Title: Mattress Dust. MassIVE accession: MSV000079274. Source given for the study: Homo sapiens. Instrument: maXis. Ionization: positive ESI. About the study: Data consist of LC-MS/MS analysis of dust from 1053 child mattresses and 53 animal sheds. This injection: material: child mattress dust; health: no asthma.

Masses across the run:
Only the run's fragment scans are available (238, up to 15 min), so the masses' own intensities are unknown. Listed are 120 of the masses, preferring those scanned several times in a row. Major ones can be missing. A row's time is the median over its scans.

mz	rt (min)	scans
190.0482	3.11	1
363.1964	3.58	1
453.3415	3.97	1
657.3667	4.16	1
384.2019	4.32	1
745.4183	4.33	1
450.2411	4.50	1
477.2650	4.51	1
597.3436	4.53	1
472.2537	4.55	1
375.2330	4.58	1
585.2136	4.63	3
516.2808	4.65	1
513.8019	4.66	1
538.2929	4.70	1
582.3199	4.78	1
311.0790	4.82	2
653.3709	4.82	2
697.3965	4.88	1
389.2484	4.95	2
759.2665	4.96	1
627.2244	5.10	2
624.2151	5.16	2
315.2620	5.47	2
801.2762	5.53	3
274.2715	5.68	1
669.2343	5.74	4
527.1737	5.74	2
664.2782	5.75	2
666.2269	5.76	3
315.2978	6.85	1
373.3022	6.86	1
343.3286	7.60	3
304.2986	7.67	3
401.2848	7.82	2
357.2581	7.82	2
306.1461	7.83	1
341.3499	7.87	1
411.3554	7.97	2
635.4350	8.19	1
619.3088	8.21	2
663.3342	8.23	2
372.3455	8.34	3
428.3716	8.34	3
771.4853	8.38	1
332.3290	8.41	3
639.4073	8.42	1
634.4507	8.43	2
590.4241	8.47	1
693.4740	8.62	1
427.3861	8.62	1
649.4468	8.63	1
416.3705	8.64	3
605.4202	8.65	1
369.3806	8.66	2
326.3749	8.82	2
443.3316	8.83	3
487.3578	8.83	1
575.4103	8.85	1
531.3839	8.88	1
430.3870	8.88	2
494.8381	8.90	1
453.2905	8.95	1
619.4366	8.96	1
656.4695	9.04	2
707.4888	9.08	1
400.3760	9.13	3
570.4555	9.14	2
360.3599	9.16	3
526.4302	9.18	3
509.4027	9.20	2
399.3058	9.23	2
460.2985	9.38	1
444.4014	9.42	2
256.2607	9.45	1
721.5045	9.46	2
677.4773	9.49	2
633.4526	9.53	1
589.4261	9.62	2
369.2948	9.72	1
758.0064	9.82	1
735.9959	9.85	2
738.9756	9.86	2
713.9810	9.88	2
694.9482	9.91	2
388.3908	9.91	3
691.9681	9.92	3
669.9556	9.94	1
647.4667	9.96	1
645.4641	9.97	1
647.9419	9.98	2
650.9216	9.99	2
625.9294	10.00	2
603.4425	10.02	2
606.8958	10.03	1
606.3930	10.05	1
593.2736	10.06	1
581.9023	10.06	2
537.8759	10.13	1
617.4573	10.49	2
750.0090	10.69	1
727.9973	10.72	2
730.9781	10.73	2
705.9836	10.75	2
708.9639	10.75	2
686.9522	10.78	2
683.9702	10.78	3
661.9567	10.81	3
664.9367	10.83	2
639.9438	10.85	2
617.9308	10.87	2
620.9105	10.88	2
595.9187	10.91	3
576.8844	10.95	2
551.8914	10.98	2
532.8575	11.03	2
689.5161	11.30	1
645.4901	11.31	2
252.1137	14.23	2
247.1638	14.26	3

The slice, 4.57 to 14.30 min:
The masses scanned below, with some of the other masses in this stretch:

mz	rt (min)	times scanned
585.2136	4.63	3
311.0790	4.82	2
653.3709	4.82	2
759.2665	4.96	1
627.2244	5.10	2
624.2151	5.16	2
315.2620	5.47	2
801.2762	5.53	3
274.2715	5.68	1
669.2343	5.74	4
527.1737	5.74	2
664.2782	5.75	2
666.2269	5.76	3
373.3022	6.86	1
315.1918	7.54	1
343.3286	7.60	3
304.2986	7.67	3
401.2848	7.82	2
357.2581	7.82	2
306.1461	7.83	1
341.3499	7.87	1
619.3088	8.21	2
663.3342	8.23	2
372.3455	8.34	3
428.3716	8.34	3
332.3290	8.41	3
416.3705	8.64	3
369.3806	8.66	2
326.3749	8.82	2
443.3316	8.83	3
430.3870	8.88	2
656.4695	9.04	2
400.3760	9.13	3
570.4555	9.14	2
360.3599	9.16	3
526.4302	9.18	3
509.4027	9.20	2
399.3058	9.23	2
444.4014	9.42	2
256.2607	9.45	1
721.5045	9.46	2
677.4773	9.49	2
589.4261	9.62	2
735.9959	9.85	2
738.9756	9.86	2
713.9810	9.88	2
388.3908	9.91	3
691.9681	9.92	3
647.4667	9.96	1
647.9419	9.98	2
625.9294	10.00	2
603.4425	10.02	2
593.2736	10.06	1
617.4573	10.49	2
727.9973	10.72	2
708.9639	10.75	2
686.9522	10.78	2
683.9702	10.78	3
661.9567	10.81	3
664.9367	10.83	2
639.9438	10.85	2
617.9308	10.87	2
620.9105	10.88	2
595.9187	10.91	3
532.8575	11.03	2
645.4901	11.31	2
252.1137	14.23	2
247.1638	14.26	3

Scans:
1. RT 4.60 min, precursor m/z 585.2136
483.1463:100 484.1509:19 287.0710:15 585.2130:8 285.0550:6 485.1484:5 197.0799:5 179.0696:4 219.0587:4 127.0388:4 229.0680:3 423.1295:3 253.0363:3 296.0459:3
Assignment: Tentative formulas, best first: C22H37N2O16+, score 0.22.

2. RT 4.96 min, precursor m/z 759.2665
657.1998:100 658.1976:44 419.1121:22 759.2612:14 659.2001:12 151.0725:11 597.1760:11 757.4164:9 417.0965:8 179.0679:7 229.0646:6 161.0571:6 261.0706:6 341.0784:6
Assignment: Tentative formulas, best first: C29H47N2O21+, score 0.10.

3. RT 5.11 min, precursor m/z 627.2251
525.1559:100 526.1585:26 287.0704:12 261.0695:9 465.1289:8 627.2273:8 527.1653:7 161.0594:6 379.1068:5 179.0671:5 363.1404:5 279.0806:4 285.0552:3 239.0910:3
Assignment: C27H40NaO15+; most likely C27H40O15 as [M+Na]+. No structure assigned. Class: Prenol lipids.
Structure candidates for C27H40O15 [M+Na]+, most likely first: CC(=O)OCC1(O)C(O)CC2C(COC3OC(CO)C(O)C(OC(C)=O)C3OC(C)=O)=COC(OC(=O)CC(C)C)C21 (in silico), p=0.10; CC(=O)OCC1OC(OCC2=COC(OC(=O)CC(C)C)C3C2CC(O)C3(O)COC(C)=O)C(OC(C)=O)C(O)C1O (in silico), p=0.04; none of these, p=0.86
Fragment ions: 161.0594 C10H9O2+; 179.0671 C8H12NaO3+; 379.1068 C11H23O14+; 465.1289 C18H25O14+; 627.2273 C27H40NaO15+ precursor

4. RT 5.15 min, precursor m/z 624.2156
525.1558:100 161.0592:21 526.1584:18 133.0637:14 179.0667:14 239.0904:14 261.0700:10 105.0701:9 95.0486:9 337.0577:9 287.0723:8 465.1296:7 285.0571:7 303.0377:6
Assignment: Tentative composition C25H38NO17+.
Fragment ions: 95.0486 C6H7O+; 105.0701 C8H9+; 133.0637 C9H9O+; 161.0592 C10H9O2+; 239.0904 C12H15O5+; 287.0723 C19H11O3+; 525.1558 C24H29O13+

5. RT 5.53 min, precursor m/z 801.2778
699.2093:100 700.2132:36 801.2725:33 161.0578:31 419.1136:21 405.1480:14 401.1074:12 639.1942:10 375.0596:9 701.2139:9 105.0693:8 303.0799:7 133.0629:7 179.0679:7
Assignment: C34H50NaO20+; most likely C34H50O20 as [M+Na]+. No structure assigned. Class: Prenol lipids.
Fragment ions: 179.0679 C8H12NaO3+; 639.1942 C27H36NaO16+; 801.2725 C34H50NaO20+ precursor

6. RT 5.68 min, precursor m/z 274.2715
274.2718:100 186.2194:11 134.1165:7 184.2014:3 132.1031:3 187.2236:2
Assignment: C16H36NO2+; most likely C16H36NO2 as [M]+. No structure assigned.
Structure candidates for C16H36NO2 [M]+, most likely first: decyl-[2-(2-hydroxyethoxy)ethyl]-dimethylazanium, CCCCCCCCCC[N+](C)(C)CCOCCO, p=0.19; decyl-(2-hydroxy-3-methoxypropyl)-dimethylazanium, CCCCCCCCCC[N+](C)(C)CC(O)COC, p=0.14; CCCCCCCCCC[N+](C)(C)CCC(O)CO (in silico), p=0.04; none of these, p=0.63
Fragment ions: 132.1031 C6H14NO2+; 134.1165 C6H16NO2+; 186.2194 C12H28N+; 274.2718 C16H36NO2+ precursor

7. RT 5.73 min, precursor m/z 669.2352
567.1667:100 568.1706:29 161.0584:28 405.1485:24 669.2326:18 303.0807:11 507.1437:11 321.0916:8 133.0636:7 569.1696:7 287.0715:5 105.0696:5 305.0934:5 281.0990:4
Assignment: C29H42NaO16+; most likely C29H42O16 as [M+Na]+. No structure assigned. Class: Prenol lipids.
Structure candidates for C29H42O16 [M+Na]+, most likely first: CC(=O)OCC1OC(OCC2=COC(OC(=O)CC(C)C)C3C2CC(OC(C)=O)C3(O)COC(C)=O)C(OC(C)=O)C(O)C1O, p=0.20; CC(=O)OCC1(O)C(OC(C)=O)CC2C(COC3OC(CO)C(O)C(OC(C)=O)C3OC(C)=O)=COC(OC(=O)CC(C)C)C21, p=0.11; none of these, p=0.69
Fragment ions: 105.0696 C8H9+; 405.1485 C19H26NaO8+; 507.1437 C22H28NaO12+; 669.2326 C29H42NaO16+ precursor

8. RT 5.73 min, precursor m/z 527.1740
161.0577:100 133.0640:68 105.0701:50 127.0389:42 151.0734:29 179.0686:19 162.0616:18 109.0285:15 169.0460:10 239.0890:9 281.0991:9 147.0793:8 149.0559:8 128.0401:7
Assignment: The ion is C24H31O13+.
Fragment ions: 105.0701 C8H9+; 109.0285 C6H5O2+; 127.0389 C6H7O3+; 133.0640 C9H9O+; 147.0793 C10H11O+; 151.0734 C9H11O2+; 161.0577 C10H9O2+; 179.0686 C10H11O3+; 239.0890 C12H15O5+

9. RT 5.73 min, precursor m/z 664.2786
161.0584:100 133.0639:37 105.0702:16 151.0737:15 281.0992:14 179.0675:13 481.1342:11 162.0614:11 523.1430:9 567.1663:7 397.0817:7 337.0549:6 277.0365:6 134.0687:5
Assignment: Appears at about the same time as scan 7, and together they fit one molecule, C29H42O16, as [M+Na]+ there and [M+NH4]+ here. [M+NH4]+ of C29H42O16; a weak lead is CC(=O)OCC1(O)C(OC(C)=O)CC2C(COC3OC(CO)C(O)C(OC(C)=O)C3OC(C)=O)=COC(OC(=O)CC(C)C)C21 or something close to it. Class: Prenol lipids.
Structure candidates for C29H42O16 [M+NH4]+, most likely first: CC(=O)OCC1(O)C(OC(C)=O)CC2C(COC3OC(CO)C(O)C(OC(C)=O)C3OC(C)=O)=COC(OC(=O)CC(C)C)C21, p=0.10; none of these, p=0.90
Fragment ions: 105.0702 C8H9+; 133.0639 C9H9O+; 151.0737 C9H11O2+; 161.0584 C10H9O2+; 337.0549 C15H13O9+; 397.0817 C10H21O16+

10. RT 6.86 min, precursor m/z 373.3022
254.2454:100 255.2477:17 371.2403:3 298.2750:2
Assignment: [M+H]+ of C20H40N2O4; probably CCCCCCCCCCCCCC(=O)NCCN(CCO)CC(=O)O or a near isomer. Class: Carboxylic acids and derivatives.
Fragment ions: 254.2454 C16H32NO+

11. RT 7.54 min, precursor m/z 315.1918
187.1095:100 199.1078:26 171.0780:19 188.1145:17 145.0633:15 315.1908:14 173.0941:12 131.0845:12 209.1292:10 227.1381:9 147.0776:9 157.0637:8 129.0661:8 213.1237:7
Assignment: [M+H]+ of C20H26O3; a weak lead is CC(C)c1ccc2c(c1)C(=O)CC1C(C)(C(=O)O)CCCC21C or something close to it. This scan alone may not settle the call.
Structure candidates for C20H26O3 [M+H]+, most likely first: CC(C)c1ccc2c(c1)C(=O)CC1C(C)(C(=O)O)CCCC21C, p=0.43; CC(C)c1ccc2c(c1)C(=O)CC1C(C)(C)CCCC21C(=O)O, p=0.04; CC(C)c1ccc2c(c1)C(=O)CC1C(C)(OC=O)CCCC21C, p=0.03; CC(C)c1ccc2c(c1)CC(=O)C1C(C)(C(=O)O)CCCC21C, p=0.03; CC(C)c1ccc2c(c1)C(=O)CC1(C)C(C(=O)O)CCCC21C, p=0.03; none of these, p=0.44
Fragment ions: 131.0845 C10H11+; 145.0633 C10H9O+; 157.0637 C11H9O+; 173.0941 C12H13O+; 187.1095 C13H15O+

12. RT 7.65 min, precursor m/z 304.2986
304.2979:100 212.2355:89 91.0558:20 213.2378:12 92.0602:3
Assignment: Benzododecinium, CCCCCCCCCCCC[N+](C)(C)Cc1ccccc1 or a close isomer (C21H38N, [M]+). Class: Benzene and substituted derivatives.
Fragment ions: 91.0558 C7H7+; 212.2355 C14H30N+; 304.2979 C21H38N+ precursor

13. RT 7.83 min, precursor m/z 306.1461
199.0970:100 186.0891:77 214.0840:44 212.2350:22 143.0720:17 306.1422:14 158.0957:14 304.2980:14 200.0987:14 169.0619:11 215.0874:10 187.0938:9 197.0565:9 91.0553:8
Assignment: C20H20NO2+; most likely C20H19NO2 as [M+H]+. No structure assigned. Class: Benzene and substituted derivatives.
Structure candidates for C20H19NO2 [M+H]+, most likely first: 2,4-bis(2-methylphenoxy)aniline, Cc1ccccc1Oc1ccc(N)c(Oc2ccccc2C)c1, p=0.28; 2,4-bis(4-methylphenoxy)aniline, Cc1ccc(Oc2ccc(N)c(Oc3ccc(C)cc3)c2)cc1, p=0.03; none of these, p=0.69
Fragment ions: 91.0553 C7H7+; 158.0957 C11H12N+; 186.0891 C12H12NO+; 214.0840 C13H12NO2+

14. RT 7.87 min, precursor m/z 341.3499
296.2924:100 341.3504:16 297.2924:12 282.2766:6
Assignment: C21H45N2O+; most likely C21H44N2O as [M+H]+. No structure assigned. Class: Fatty Acyls.
Structure candidates for C21H44N2O [M+H]+, most likely first: N-[3-(dimethylamino)propyl]hexadecanamide, CCCCCCCCCCCCCCCC(=O)NCCCN(C)C, p=0.42; N-[2-(dimethylamino)ethyl]-N-methylhexadecanamide, CCCCCCCCCCCCCCCC(=O)N(C)CCN(C)C, p=0.05; N-[2-(dimethylamino)ethyl]heptadecanamide, CCCCCCCCCCCCCCCCC(=O)NCCN(C)C, p=0.04; none of these, p=0.49
Fragment ions: 282.2766 C18H36NO+; 296.2924 C19H38NO+; 297.2924 C18H37N2O+; 341.3504 C21H45N2O+ precursor

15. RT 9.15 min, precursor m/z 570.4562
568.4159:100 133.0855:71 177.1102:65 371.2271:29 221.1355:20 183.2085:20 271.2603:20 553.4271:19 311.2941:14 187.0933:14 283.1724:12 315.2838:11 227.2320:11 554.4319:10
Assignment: C29H64NO9+; most likely C29H60O9 as [M+NH4]+. No structure assigned. Class: Organooxygen compounds.
Structure candidates for C29H60O9 [M+NH4]+, most likely first: CCCCCCCCCCCCCOCCOCCOCCOCCOCCOCCOCCOCCO, p=0.28; CC(C)CCCCCCCCCCOCCOCCOCCOCCOCCOCCOCCOCCO, p=0.10; none of these, p=0.62
Fragment ions: 133.0855 C6H13O3+; 183.2085 C13H27+; 271.2603 C17H35O2+; 311.2941 C20H39O2+; 371.2271 C16H35O9+; 553.4271 C29H61O9+; 554.4319 C28H60NO9+

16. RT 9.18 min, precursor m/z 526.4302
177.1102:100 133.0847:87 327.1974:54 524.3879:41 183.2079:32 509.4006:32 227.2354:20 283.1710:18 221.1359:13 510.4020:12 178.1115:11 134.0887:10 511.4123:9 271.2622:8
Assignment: C27H60NO8+; most likely C27H56O8 as [M+NH4]+. No structure assigned. Class: Organooxygen compounds.
Structure candidates for C27H56O8 [M+NH4]+, most likely first: CCCCCCCCCCCCCOCCOCCOCCOCCOCCOCCOCCO, p=0.23; CC(C)CCCCCCCCCCOCCOCCOCCOCCOCCOCCOCCO, p=0.15; none of these, p=0.62
Fragment ions: 227.2354 C15H31O+; 271.2622 C17H35O2+; 327.1974 C14H31O8+; 509.4006 C27H57O8+

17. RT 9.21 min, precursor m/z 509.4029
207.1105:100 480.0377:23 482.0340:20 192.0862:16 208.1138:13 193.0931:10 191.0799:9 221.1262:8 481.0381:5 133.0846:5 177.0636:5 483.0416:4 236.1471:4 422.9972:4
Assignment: Comes out with scan 16, and together they fit one molecule, C27H56O8, as [M+NH4]+ there and [M+H]+ here. The ion is then C27H57O8+.

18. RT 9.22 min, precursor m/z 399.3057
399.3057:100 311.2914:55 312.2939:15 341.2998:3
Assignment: [M+Na]+ of C21H44O5; a weak lead is 2-[2-[2-(2-tridecan-7-yloxyethoxy)ethoxy]ethoxy]ethanol, CCCCCCC(CCCCCC)OCCOCCOCCOCCO or something close to it. Class: Organooxygen compounds. This ion alone may not settle the call.
Fragment ions: 311.2914 C20H39O2+; 399.3057 C21H44NaO5+ precursor

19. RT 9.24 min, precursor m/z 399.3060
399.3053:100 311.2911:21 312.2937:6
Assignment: [M+Na]+ of C21H44O5; a weak lead is 2-[2-[2-(2-tridecan-7-yloxyethoxy)ethoxy]ethoxy]ethanol, CCCCCCC(CCCCCC)OCCOCCOCCOCCO or something close to it. Class: Organooxygen compounds. This ion alone may not settle the call.
Fragment ions: 311.2911 C20H39O2+; 399.3053 C21H44NaO5+ precursor

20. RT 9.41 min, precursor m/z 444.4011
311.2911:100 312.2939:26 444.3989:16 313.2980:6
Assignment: Tentative composition C26H54NO4+.
Structure candidates for C26H54NO4 [M]+, most likely first: CCCCCCCCCCCCCCCCCC(=O)OCC[N+](C)(C)CCOCCO (in silico), p=0.11; none of these, p=0.89
Fragment ions: 311.2911 C20H39O2+

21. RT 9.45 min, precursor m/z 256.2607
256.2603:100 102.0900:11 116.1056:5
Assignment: C16H34NO+; most likely C16H33NO as [M+H]+. No structure assigned. Class: Fatty Acyls.
Structure candidates for C16H33NO [M+H]+, most likely first: N-methylpentadecanamide, CCCCCCCCCCCCCCC(=O)NC, p=0.13; N,N-dimethyltetradecanamide, CCCCCCCCCCCCCC(=O)N(C)C, p=0.11; none of these, p=0.76
Fragment ions: 102.0900 C5H12NO+; 116.1056 C6H14NO+; 256.2603 C16H34NO+ precursor

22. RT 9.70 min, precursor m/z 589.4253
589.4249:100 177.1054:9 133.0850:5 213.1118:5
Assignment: Tentative composition C32H61O9+. This scan alone may not settle the call.
Structure candidates for C32H60O9 [M+H]+, most likely first: C=C(C)C(=O)OCCOCCOCCOCCOCCOCCOC(=O)CCCCCCCCCCCCCCC, p=0.16; none of these, p=0.84
Fragment ions: 213.1118 C11H17O4+; 589.4249 C32H61O9+ precursor

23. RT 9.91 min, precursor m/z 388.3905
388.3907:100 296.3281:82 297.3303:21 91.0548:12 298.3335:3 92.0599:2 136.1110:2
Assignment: N-Benzyldimethylstearyl ammonium, CCCCCCCCCCCCCCCCCC[N+](C)(C)Cc1ccccc1 or a close isomer (C27H50N, [M]+). Class: Benzene and substituted derivatives.
Fragment ions: 91.0548 C7H7+; 296.3281 C20H42N+; 388.3907 C27H50N+ precursor

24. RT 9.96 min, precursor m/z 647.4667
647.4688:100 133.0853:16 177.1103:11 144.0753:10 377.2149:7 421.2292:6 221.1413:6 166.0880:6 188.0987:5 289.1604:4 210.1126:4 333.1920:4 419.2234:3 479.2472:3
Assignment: C33H68NaO10+; most likely C33H68O10 as [M+Na]+. No structure assigned. This scan alone may not settle the call.
Structure candidates for C33H68O10 [M+Na]+, most likely first: CCCCCCCCCCCCCCCOCCOCCOCCOCCOCCOCCOCCOCCOCCO, p=0.15; CCCCCCCCCCCCOCC(C)OCC(C)OCC(C)OCCOCCOCCOCCOCCOCCO, p=0.06; CCCCCCCCCCCCCOCCOCCOCCOCCOCCOCCOCCOCCOCCOCC, p=0.05; none of these, p=0.74
Fragment ions: 133.0853 C6H13O3+; 377.2149 C16H34NaO8+; 419.2234 C18H36NaO9+; 647.4688 C33H68NaO10+ precursor

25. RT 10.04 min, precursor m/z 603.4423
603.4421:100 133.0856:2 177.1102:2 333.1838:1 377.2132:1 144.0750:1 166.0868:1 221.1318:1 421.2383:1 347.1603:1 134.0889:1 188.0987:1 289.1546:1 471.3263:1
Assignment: C31H64NaO9+; most likely C31H64O9 as [M+Na]+. No structure assigned.
Structure candidates for C31H64O9 [M+Na]+, most likely first: CCCCCCCCCCCCCCCOCCOCCOCCOCCOCCOCCOCCOCCO, p=0.28; CCCCCCCCCCCCCOCCOCCOCCOCCOCCOCCOCCOCCOCC, p=0.16; CCCCCCCCCCCCOCC(C)OCC(C)OCC(C)OCCOCCOCCOCCOCCO, p=0.04; none of these, p=0.52
Fragment ions: 377.2132 C16H34NaO8+; 421.2383 C18H38NaO9+; 471.3263 C24H48NaO7+; 603.4421 C31H64NaO9+ precursor

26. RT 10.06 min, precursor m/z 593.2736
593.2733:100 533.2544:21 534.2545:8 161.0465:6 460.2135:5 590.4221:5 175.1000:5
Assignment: Tentative composition C32H42NaO9+. This scan alone may not settle the call.

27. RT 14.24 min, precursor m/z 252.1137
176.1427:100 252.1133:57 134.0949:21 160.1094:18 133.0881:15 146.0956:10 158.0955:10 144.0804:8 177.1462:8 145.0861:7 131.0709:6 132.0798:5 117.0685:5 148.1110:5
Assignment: Tentative formulas, best first: C14H19ClNO+, score 0.16.

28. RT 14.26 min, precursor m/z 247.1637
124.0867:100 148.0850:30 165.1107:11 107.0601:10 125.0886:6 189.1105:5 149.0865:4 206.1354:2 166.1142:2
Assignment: Tentative composition C12H19N6+.
Fragment ions: 107.0601 C6H7N2+; 124.0867 C6H10N3+; 148.0850 C8H10N3+

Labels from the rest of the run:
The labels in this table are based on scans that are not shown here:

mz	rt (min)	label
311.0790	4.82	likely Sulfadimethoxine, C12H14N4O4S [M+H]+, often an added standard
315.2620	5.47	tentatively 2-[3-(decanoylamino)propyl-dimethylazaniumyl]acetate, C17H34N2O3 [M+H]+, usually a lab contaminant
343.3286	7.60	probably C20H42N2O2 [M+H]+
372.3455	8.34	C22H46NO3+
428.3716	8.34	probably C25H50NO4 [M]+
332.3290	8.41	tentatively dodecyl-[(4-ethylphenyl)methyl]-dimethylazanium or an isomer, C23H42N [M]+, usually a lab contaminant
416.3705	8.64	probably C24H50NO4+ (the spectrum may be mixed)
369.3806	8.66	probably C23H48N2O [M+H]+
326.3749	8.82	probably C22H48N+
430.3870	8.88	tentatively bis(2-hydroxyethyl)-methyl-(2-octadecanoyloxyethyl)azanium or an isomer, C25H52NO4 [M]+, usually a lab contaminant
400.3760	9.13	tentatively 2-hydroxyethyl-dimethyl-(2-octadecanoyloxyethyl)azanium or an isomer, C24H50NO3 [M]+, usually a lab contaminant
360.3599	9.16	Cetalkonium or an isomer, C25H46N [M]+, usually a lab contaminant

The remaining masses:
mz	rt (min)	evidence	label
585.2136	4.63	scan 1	unknown
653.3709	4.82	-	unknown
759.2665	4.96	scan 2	unknown
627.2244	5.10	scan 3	probably C27H40O15 [M+Na]+
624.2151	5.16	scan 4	tentatively C25H38NO17+
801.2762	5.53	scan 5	probably C34H50O20 [M+Na]+
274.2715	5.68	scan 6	probably C16H36NO2 [M]+
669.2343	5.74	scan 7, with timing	probably [M+Na]+ of the molecule that gives 664.2782 (C29H42O16)
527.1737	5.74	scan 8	C24H31O13+
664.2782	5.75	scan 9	tentatively CC(=O)OCC1(O)C(OC(C)=O)CC2C(COC3OC(CO)C(O)C(OC(C)=O)C3OC(C)=O)=COC(OC(=O)CC(C)C)C21 or an isomer, C29H42O16 [M+NH4]+
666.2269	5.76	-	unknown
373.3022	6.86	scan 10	likely CCCCCCCCCCCCCC(=O)NCCN(CCO)CC(=O)O or an isomer, C20H40N2O4 [M+H]+, usually a lab contaminant
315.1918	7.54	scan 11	tentatively CC(C)c1ccc2c(c1)C(=O)CC1C(C)(C(=O)O)CCCC21C or an isomer, C20H26O3 [M+H]+
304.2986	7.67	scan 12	Benzododecinium or an isomer, C21H38N [M]+, usually a lab contaminant
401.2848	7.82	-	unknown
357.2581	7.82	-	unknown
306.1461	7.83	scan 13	probably C20H19NO2 [M+H]+
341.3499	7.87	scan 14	probably C21H44N2O [M+H]+
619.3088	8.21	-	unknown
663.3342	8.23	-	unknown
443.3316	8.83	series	likely an ethoxylated polymer, in a series with steps of C2H4O
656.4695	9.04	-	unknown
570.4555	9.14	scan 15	probably C29H60O9 [M+NH4]+
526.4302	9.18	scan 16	probably C27H56O8 [M+NH4]+
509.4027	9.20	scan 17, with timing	probably [M+H]+ of the molecule that gives 526.4302 (C27H56O8)
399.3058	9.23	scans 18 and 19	tentatively 2-[2-[2-(2-tridecan-7-yloxyethoxy)ethoxy]ethoxy]ethanol or an isomer, C21H44O5 [M+Na]+, usually a lab contaminant
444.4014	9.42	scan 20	tentatively C26H54NO4+
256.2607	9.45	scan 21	probably C16H33NO [M+H]+
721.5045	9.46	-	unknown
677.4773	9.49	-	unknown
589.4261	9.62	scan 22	tentatively C32H61O9+
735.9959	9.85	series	likely an ethoxylated polymer, in a series with steps of C2H4O
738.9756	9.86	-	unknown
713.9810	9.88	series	likely an ethoxylated polymer, in a series with steps of C2H4O
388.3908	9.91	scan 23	N-Benzyldimethylstearyl ammonium or an isomer, C27H50N [M]+, usually a lab contaminant
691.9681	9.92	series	likely an ethoxylated polymer, in a series with steps of C2H4O
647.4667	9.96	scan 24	probably C33H68O10 [M+Na]+
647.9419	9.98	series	likely an ethoxylated polymer, in a series with steps of C2H4O
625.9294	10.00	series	likely an ethoxylated polymer, in a series with steps of C2H4O
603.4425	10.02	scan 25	probably C31H64O9 [M+Na]+
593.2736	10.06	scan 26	tentatively C32H42NaO9+
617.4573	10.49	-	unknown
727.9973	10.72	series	likely an ethoxylated polymer, in a series with steps of C2H4O
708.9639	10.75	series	likely an ethoxylated polymer, in a series with steps of C2H4O
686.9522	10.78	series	likely an ethoxylated polymer, in a series with steps of C2H4O
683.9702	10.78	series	likely an ethoxylated polymer, in a series with steps of C2H4O
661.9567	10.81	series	likely an ethoxylated polymer, in a series with steps of C2H4O
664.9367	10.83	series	likely an ethoxylated polymer, in a series with steps of C2H4O
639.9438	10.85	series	likely an ethoxylated polymer, in a series with steps of C2H4O
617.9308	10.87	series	likely an ethoxylated polymer, in a series with steps of C2H4O
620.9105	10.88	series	likely an ethoxylated polymer, in a series with steps of C2H4O
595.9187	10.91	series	likely an ethoxylated polymer, in a series with steps of C2H4O
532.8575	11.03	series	likely an ethoxylated polymer, in a series with steps of C2H4O
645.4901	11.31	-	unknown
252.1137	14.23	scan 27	unknown
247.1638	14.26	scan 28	tentatively C12H19N6+

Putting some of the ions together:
- At 5.75 min, 2 masses probably come from one molecule, tentatively CC(=O)OCC1(O)C(OC(C)=O)CC2C(COC3OC(CO)C(O)C(OC(C)=O)C3OC(C)=O)=COC(OC(=O)CC(C)C)C21 or an isomer (C29H42O16): 664.2782 [M+NH4]+ and 669.2343 [M+Na]+.
- At 9.18 min, 2 masses probably come from one molecule, C27H56O8: 526.4302 [M+NH4]+ and 509.4027 [M+H]+.